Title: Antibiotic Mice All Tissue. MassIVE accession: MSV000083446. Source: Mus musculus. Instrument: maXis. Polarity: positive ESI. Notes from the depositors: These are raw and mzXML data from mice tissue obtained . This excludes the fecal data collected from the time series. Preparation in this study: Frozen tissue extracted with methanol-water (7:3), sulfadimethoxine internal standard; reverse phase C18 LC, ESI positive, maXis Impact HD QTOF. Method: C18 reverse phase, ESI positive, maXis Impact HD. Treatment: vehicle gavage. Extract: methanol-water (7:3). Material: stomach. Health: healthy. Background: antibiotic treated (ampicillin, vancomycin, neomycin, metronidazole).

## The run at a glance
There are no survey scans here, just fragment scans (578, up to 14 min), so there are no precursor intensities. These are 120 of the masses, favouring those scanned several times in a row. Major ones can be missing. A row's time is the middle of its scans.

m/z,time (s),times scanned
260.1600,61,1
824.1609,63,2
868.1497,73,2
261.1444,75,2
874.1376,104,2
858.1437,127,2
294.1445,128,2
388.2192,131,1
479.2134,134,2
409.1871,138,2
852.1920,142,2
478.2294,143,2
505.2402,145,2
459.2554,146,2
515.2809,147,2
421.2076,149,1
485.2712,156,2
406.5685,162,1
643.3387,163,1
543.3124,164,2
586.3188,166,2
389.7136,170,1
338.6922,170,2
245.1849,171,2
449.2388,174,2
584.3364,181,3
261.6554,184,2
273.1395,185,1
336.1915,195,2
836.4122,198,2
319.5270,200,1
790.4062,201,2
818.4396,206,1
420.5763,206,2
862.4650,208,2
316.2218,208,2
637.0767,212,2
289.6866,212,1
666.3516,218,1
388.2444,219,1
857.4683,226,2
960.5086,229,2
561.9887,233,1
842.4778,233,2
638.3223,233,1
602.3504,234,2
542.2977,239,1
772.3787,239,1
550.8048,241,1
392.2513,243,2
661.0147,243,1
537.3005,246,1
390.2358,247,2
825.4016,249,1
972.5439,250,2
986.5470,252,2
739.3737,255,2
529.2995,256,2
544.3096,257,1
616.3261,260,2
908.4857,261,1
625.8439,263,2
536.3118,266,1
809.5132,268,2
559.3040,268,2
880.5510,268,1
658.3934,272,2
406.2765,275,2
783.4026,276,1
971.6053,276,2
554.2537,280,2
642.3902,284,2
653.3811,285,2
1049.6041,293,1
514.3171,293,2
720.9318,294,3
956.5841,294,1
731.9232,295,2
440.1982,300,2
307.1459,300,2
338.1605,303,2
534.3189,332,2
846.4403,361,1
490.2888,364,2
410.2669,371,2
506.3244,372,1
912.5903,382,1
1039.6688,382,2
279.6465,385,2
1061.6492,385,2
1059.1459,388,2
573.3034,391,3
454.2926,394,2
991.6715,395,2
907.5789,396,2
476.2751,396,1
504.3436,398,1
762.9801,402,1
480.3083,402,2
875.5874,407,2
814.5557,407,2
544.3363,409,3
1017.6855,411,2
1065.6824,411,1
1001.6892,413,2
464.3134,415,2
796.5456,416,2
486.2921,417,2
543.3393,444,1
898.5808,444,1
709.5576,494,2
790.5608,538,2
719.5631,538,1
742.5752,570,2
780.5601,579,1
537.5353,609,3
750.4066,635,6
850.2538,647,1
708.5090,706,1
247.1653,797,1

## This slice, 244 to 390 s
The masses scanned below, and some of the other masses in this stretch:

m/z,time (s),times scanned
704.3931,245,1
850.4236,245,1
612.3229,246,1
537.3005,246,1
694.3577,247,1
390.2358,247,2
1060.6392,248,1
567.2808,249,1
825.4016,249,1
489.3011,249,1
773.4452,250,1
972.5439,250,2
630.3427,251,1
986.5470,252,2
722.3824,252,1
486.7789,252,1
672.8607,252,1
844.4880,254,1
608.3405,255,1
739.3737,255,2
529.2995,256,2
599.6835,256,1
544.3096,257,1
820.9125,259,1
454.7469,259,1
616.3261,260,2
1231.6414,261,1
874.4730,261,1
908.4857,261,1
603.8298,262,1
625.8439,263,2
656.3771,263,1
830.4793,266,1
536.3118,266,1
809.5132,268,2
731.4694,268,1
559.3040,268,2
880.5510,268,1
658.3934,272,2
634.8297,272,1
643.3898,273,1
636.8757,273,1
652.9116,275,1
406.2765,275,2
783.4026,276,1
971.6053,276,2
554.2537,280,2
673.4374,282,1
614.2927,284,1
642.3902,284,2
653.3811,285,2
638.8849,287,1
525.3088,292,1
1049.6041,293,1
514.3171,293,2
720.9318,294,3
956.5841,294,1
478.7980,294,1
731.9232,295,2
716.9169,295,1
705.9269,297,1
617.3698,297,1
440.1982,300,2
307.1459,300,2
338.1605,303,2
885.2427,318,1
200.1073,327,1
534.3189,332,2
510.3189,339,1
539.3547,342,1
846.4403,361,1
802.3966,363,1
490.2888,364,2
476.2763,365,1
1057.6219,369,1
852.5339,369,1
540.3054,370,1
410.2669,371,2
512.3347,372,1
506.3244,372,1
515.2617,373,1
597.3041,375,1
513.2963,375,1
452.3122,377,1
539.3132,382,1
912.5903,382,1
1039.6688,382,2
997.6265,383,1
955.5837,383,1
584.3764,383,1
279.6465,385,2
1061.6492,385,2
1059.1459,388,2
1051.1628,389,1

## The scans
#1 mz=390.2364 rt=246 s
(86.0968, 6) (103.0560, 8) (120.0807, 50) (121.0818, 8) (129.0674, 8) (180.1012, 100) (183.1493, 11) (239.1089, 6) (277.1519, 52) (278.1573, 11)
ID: By mass alone: 120.0807 C8H10N+, 86.0968 C5H12N+. Possible markers: 120.0807 (phenylalanine immonium).

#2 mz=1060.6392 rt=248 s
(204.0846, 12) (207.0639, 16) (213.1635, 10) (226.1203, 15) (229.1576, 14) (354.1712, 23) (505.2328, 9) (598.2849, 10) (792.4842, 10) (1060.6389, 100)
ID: Unknown.

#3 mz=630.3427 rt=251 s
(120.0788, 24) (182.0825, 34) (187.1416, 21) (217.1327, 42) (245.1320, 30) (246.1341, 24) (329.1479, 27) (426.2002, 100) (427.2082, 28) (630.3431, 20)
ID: No confident match or formula.

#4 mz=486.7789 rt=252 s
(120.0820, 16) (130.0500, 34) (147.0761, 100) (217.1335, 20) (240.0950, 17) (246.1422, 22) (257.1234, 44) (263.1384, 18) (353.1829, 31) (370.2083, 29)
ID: By mass alone: 130.0500 C5H8NO3+.

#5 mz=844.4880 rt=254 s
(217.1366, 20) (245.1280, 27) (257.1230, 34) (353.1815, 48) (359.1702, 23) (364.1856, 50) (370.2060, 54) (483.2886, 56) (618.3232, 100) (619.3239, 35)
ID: Unknown.

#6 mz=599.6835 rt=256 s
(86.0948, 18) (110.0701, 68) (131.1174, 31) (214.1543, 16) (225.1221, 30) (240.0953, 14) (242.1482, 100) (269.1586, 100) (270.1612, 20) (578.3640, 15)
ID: No confident match or formula.

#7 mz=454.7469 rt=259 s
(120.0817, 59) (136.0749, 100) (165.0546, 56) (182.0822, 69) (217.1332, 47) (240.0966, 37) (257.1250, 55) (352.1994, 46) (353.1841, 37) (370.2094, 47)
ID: By mass alone: 120.0817 C8H10N+. Possible markers: 120.0817 (phenylalanine immonium).

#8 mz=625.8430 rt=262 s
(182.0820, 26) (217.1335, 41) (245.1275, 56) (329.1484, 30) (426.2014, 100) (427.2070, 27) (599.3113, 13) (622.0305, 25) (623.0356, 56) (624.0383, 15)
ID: Not annotated.

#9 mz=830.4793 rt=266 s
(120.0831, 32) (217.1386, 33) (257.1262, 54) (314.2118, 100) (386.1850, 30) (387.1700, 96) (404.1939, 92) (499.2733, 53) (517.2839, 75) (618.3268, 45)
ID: Unassigned.

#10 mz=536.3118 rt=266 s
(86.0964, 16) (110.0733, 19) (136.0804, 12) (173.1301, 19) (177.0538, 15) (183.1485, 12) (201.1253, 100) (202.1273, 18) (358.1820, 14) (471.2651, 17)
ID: By mass alone: 86.0964 C5H12N+. Possible markers: 86.0964 (leucine or isoleucine immonium).

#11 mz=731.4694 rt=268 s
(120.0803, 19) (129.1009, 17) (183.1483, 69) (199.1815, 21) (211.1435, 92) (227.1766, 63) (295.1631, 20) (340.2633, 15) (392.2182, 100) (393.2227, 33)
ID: By mass alone: 120.0803 C8H10N+. Possible markers: 120.0803 (phenylalanine immonium).

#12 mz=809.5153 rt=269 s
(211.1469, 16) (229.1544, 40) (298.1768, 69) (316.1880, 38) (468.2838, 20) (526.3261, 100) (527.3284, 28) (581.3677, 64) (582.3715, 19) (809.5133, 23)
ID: Ion formula probably C39H69N8O10+. Estimated probability 0.58.
Peak assignments: 211.1469: C16H19+; 229.1544: C11H21N2O3+; 809.5133: precursor

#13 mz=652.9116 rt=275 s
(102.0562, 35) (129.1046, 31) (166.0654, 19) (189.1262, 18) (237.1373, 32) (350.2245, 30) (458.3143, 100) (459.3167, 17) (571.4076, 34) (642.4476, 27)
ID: Unassigned.

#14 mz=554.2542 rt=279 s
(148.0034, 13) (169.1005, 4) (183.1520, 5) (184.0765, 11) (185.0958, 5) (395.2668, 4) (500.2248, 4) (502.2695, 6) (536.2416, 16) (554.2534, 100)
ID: Neutral losses: H2O to 536.2416, 3 H2O to 500.2248. By mass alone: 169.1005 C13H13+.

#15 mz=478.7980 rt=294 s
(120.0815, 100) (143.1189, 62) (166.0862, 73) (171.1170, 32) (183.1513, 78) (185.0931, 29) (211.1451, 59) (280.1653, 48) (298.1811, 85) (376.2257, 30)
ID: By mass alone: 171.1170 C13H15+, 120.0815 C8H10N+. Possible markers: 120.0815 (phenylalanine immonium).

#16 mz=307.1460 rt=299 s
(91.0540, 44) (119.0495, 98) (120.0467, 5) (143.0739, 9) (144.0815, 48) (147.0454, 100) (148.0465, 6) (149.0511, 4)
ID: The ion is C19H19N2O2+. Estimated probability 1.00.
Peak assignments: 91.0540: C7H7+; 119.0495: C8H7O+; 144.0815: C10H10N+

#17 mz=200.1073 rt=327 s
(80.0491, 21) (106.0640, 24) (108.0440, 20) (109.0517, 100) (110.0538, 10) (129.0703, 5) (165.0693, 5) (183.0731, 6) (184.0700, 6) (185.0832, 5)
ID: C13H14NO+; most likely C13H13NO as [M+H]+. No structure assigned. Estimated probability 0.96.
Peak assignments: 80.0491: C5H6N+; 106.0640: C7H8N+ (C6H6O lost); 108.0440: C6H6NO+ (C7H8 lost); 109.0517: C6H7NO+•; 129.0703: C10H9+ (C3H5NO lost); 165.0693: C13H9+ (H2O + NH3 lost)

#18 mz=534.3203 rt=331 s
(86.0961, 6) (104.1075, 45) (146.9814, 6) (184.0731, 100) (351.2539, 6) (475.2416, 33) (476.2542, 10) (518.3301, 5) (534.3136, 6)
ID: Ion formula probably C26H49NO8P+. Estimated probability 0.58.
Peak assignments: 86.0961: C5H12N+; 104.1075: C5H14NO+; 184.0731: C5H15NO4P+; 351.2539: C21H35O4+; 475.2416: C23H40O8P+ (C3H9N lost); 476.2542: C23H41O8P+•; 534.3136: precursor

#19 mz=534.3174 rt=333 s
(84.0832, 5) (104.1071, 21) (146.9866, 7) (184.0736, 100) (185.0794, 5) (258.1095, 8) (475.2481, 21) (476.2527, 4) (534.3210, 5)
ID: Ion formula probably C26H49NO8P+. Estimated probability 0.58.
Peak assignments: 104.1071: C5H14NO+; 184.0736: C5H15NO4P+; 258.1095: C8H21NO6P+; 475.2481: C23H40O8P+ (C3H9N lost); 534.3210: precursor

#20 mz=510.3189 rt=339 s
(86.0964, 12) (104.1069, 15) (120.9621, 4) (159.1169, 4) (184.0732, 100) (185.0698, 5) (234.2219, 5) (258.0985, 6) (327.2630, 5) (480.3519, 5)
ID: A weak lead: LPC 16:1;O, C24H48NO8P, [M+H]+. Estimated probability 0.90.
Peak assignments: 86.0964: C5H12N+; 104.1069: C5H14NO+; 159.1169: C12H15+; 184.0732: C5H15NO4P+; 234.2219: C16H28N+

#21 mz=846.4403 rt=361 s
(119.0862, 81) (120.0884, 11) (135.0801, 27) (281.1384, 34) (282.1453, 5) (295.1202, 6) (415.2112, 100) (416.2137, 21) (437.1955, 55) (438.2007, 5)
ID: Ion formula probably C48H64NO12+. This ion alone may not settle the call. Estimated probability 0.74.
Peak assignments: 119.0862: C9H11+; 135.0801: C9H11O+; 281.1384: C15H21O5+; 415.2112: C24H31O6+; 437.1955: C26H29O6+

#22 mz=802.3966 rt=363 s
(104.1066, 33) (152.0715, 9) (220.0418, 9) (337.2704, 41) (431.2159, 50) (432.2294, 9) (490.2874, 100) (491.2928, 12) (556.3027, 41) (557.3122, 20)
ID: By mass alone: 152.0715 C8H10NO2+, 104.1066 C5H14NO+. Possible markers: 104.1066 (choline).

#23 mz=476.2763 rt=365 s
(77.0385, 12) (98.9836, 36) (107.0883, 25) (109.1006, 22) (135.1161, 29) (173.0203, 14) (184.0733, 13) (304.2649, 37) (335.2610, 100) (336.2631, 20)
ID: The ion is C23H43NO7P+. Estimated probability 0.98.
Peak assignments: 77.0385: C6H5+; 98.9836: H4O4P+; 109.1006: C8H13+; 135.1161: C10H15+; 173.0203: C3H10O6P+; 184.0733: C5H15NO4P+; 304.2649: C20H34NO+

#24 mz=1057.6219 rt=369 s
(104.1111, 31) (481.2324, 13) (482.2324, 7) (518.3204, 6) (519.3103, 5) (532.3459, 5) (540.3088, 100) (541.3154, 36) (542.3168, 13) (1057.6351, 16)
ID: The ion is C52H96N2NaO14P2+. This ion alone may not settle the call. Much of the strong signal is not assigned to this ion.

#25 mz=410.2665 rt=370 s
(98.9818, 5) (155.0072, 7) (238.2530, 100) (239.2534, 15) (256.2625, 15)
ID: A weak lead: LPE O-14:1, C19H40NO6P, [M+H]+. This scan alone may not settle the call. Estimated probability 0.62.
Peak assignments: 238.2530: C16H32N+; 256.2625: C16H34NO+

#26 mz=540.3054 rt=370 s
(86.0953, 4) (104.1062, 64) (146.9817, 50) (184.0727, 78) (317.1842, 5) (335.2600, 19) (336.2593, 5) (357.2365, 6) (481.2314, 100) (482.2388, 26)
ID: Probably LPC 18:3, C26H48NO7P, as [M+Na]+. Estimated probability 0.88.
Peak assignments: 86.0953: C5H12N+; 104.1062: C5H14NO+; 146.9817: C2H5NaO4P+; 317.1842: C14H31NaO4P+; 481.2314: C23H39NaO7P+ (C3H9N lost); 482.2388: C23H40NaO7P+•

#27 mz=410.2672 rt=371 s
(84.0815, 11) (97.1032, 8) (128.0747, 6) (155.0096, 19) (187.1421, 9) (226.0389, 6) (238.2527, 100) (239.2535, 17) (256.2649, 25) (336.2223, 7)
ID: A weak lead: LPE O-14:1, C19H40NO6P, [M+H]+. This scan alone may not settle the call. Estimated probability 0.62.
Peak assignments: 84.0815: C5H10N+; 155.0096: C3H8O5P+; 238.2527: C16H32N+; 256.2649: C16H34NO+

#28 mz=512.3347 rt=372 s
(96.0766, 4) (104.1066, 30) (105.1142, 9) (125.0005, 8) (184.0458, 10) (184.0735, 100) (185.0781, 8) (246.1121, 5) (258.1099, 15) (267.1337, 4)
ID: A weak lead: LPC 16:0;O, C24H50NO8P, [M+H]+. Estimated probability 0.80.
Peak assignments: 104.1066: C5H14NO+; 125.0005: C2H6O4P+; 184.0735: C5H15NO4P+; 246.1121: C14H16NO3+; 267.1337: C11H24O5P+

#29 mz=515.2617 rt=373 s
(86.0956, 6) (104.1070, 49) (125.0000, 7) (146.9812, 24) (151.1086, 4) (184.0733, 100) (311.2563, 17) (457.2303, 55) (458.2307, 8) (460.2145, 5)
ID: By mass alone: 104.1070 C5H14NO+, 86.0956 C5H12N+. Possible markers: 104.1070 (choline).

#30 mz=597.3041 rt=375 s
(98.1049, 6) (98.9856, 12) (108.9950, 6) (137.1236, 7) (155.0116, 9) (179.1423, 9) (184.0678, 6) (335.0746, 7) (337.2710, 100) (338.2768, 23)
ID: A weak lead: LPI 18:2, C27H49O12P, [M+H]+. This scan alone may not settle the call. Estimated probability 0.55.
Peak assignments: 179.1423: C12H19O+; 335.0746: C9H20O11P+; 337.2710: C21H37O3+

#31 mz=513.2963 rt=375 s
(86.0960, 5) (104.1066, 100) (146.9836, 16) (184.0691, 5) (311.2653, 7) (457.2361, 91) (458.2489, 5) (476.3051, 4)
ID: Neutral losses: C4H8 to 457.2361. By mass alone: 104.1066 C5H14NO+, 86.0960 C5H12N+. Possible markers: 104.1066 (choline).

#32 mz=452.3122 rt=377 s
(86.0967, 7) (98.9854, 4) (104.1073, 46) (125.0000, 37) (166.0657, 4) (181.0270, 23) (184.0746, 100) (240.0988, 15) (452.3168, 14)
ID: The ion is C22H47NO6P+.

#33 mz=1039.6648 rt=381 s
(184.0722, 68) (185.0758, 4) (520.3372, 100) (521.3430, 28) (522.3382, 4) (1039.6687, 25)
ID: Ion formula probably C52H101N2O14P2+. Much of the strong signal is not assigned to this ion.

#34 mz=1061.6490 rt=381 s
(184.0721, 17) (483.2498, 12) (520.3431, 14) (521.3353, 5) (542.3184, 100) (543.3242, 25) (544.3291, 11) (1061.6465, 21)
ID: Ion formula probably C52H100N2NaO14P2+. This ion alone may not settle the call. Much of the strong signal is not assigned to this ion.

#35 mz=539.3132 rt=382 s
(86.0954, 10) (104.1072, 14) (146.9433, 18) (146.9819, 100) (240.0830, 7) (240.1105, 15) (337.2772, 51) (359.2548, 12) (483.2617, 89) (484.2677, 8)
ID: By mass alone: 104.1072 C5H14NO+, 86.0954 C5H12N+.

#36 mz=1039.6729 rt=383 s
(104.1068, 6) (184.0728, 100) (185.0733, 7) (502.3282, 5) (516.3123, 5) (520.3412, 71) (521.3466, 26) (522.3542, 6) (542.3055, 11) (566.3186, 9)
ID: Ion formula probably C52H101N2O14P2+.

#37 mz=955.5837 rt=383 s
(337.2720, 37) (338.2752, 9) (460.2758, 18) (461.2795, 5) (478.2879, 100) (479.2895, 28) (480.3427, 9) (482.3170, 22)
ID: Ion formula probably C46H89N2O14P2+. Estimated probability 0.59.
Peak assignments: 337.2720: C21H37O3+

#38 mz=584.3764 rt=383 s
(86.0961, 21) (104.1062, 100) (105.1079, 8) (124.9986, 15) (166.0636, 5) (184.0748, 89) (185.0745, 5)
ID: By mass alone: 104.1062 C5H14NO+, 86.0961 C5H12N+. Possible markers: 104.1062 (choline).

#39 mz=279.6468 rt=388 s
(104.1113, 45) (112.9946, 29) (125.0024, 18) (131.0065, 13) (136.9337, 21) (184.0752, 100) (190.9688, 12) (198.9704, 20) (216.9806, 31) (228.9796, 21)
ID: Unknown.

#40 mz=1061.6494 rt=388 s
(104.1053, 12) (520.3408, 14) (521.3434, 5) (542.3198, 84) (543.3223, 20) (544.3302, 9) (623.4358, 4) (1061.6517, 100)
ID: Ion formula probably C52H100N2NaO14P2+. This scan alone may not settle the call. Much of the strong signal is not assigned to this ion.

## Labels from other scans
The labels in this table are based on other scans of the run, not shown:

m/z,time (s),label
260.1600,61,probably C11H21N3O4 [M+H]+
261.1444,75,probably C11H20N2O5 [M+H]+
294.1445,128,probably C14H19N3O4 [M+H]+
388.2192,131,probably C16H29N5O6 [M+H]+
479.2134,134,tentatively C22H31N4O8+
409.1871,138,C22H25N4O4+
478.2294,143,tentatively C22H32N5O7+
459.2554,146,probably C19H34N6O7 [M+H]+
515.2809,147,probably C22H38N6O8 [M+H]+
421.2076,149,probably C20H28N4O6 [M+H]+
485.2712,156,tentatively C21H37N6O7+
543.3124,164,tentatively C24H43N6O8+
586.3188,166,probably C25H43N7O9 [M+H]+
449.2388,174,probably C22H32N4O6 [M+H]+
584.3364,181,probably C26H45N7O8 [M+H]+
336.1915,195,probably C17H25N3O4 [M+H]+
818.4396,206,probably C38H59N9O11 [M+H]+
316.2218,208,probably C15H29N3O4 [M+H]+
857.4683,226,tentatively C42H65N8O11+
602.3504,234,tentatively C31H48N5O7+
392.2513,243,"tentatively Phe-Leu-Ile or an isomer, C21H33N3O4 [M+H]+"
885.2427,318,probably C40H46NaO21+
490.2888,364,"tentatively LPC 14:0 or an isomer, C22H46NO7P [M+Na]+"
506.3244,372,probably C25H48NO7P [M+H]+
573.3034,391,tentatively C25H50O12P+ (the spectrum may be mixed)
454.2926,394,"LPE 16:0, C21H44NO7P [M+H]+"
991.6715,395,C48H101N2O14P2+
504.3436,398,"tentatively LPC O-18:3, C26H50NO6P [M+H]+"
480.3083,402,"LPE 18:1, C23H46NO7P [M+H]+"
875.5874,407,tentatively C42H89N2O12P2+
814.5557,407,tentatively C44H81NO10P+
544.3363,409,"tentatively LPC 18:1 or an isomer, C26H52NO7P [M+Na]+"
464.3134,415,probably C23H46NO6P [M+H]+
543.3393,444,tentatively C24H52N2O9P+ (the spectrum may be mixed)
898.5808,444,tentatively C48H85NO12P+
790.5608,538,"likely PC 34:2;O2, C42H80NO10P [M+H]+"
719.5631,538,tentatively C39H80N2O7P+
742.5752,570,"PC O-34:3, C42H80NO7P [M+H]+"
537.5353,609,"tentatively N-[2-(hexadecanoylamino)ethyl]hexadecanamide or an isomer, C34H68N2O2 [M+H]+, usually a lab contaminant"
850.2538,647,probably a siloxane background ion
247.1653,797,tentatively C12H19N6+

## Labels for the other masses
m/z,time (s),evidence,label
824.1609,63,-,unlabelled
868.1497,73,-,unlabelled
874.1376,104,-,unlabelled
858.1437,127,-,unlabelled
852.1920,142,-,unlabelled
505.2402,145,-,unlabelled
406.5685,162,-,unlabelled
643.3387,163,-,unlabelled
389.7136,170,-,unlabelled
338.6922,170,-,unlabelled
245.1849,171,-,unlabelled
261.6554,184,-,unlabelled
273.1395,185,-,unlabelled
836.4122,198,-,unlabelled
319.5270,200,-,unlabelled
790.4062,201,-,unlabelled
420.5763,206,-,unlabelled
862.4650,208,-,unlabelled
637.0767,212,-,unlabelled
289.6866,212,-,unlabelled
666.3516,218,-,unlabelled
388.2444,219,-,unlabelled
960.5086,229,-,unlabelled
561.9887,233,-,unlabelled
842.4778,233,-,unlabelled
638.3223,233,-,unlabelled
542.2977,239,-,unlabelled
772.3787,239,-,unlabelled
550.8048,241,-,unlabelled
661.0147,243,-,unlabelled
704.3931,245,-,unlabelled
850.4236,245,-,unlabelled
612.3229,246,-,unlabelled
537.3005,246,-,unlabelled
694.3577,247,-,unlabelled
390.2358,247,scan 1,unlabelled
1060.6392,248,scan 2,unlabelled
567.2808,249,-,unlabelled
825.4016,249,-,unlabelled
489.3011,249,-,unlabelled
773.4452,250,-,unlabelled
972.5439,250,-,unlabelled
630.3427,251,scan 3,unlabelled
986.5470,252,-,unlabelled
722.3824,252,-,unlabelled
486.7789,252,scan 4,unlabelled
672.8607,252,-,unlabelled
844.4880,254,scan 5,unlabelled
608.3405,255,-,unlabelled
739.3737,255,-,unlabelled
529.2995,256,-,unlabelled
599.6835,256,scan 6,unlabelled
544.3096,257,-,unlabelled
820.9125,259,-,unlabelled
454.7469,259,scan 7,unlabelled
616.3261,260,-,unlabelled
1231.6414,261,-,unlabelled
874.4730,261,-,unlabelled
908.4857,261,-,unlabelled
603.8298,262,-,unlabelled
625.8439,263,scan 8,unlabelled
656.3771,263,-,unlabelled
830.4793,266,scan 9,unlabelled
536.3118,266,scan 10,unlabelled
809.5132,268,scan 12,tentatively C39H69N8O10+
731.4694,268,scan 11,unlabelled
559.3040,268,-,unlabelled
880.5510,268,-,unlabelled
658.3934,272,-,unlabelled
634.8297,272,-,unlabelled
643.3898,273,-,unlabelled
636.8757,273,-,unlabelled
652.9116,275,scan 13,unlabelled
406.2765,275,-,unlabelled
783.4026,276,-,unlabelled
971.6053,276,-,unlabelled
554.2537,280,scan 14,unlabelled
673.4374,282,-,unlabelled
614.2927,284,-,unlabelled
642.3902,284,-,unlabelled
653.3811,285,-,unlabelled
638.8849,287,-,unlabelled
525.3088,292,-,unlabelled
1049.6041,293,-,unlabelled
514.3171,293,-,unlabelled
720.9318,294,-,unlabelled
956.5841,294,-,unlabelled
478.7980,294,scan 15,unlabelled
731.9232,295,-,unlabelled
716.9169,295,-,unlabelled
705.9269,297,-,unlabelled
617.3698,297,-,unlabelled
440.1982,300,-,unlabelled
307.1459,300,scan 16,C19H19N2O2+
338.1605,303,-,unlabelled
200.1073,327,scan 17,probably C13H13NO [M+H]+
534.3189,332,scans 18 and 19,tentatively C26H49NO8P+
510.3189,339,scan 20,"tentatively LPC 16:1;O, C24H48NO8P [M+H]+"
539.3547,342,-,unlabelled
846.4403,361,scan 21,tentatively C48H64NO12+
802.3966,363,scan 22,unlabelled
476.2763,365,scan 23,C23H43NO7P+
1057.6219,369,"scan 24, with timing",probably [2M+Na]+ of the molecule that gives 540.3054 (likely LPC 18:3)
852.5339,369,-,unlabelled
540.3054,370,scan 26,"likely LPC 18:3, C26H48NO7P [M+Na]+"
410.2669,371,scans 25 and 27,"tentatively LPE O-14:1, C19H40NO6P [M+H]+"
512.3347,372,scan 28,"tentatively LPC 16:0;O, C24H50NO8P [M+H]+"
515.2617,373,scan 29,unlabelled
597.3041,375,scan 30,"tentatively LPI 18:2, C27H49O12P [M+H]+"
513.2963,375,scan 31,unlabelled
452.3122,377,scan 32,probably C22H47NO6P+
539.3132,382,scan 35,unlabelled
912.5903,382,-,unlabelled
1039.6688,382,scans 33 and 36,tentatively C52H101N2O14P2+ (the spectrum may be mixed)
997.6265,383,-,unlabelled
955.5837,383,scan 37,tentatively C46H89N2O14P2+
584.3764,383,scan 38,unlabelled
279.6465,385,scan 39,unlabelled
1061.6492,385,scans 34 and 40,tentatively C52H100N2NaO14P2+ (the spectrum may be mixed)
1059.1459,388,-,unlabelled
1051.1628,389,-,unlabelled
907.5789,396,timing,probably [2M+H]+ of the molecule that gives 454.2926 (LPE 16:0)
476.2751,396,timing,probably [M+Na]+ of the molecule that gives 454.2926 (LPE 16:0)
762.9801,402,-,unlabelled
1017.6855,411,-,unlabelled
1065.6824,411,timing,probably [2M+Na]+ of the molecule that gives 544.3363 (tentatively LPC 18:1 or an isomer)
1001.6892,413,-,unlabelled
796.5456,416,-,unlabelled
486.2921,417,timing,probably [M+Na]+ of the molecule that gives 464.3134 (C23H46NO6P)
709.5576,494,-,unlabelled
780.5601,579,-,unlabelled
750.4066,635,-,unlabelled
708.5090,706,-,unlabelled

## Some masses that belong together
- At 370 s, 2 masses probably come from one molecule, likely LPC 18:3 (C26H48NO7P): 540.3054 [M+Na]+ and 1057.6219 [2M+Na]+.
- At 394 s, 3 masses probably come from one molecule, LPE 16:0 (C21H44NO7P): 454.2926 [M+H]+, 476.2751 [M+Na]+ and 907.5789 [2M+H]+.
- At 409 s, 2 masses probably come from one molecule, tentatively LPC 18:1 or an isomer (C26H52NO7P): 544.3363 [M+Na]+ and 1065.6824 [2M+Na]+.
- At 415 s, 2 masses probably come from one molecule, C23H46NO6P: 464.3134 [M+H]+ and 486.2921 [M+Na]+.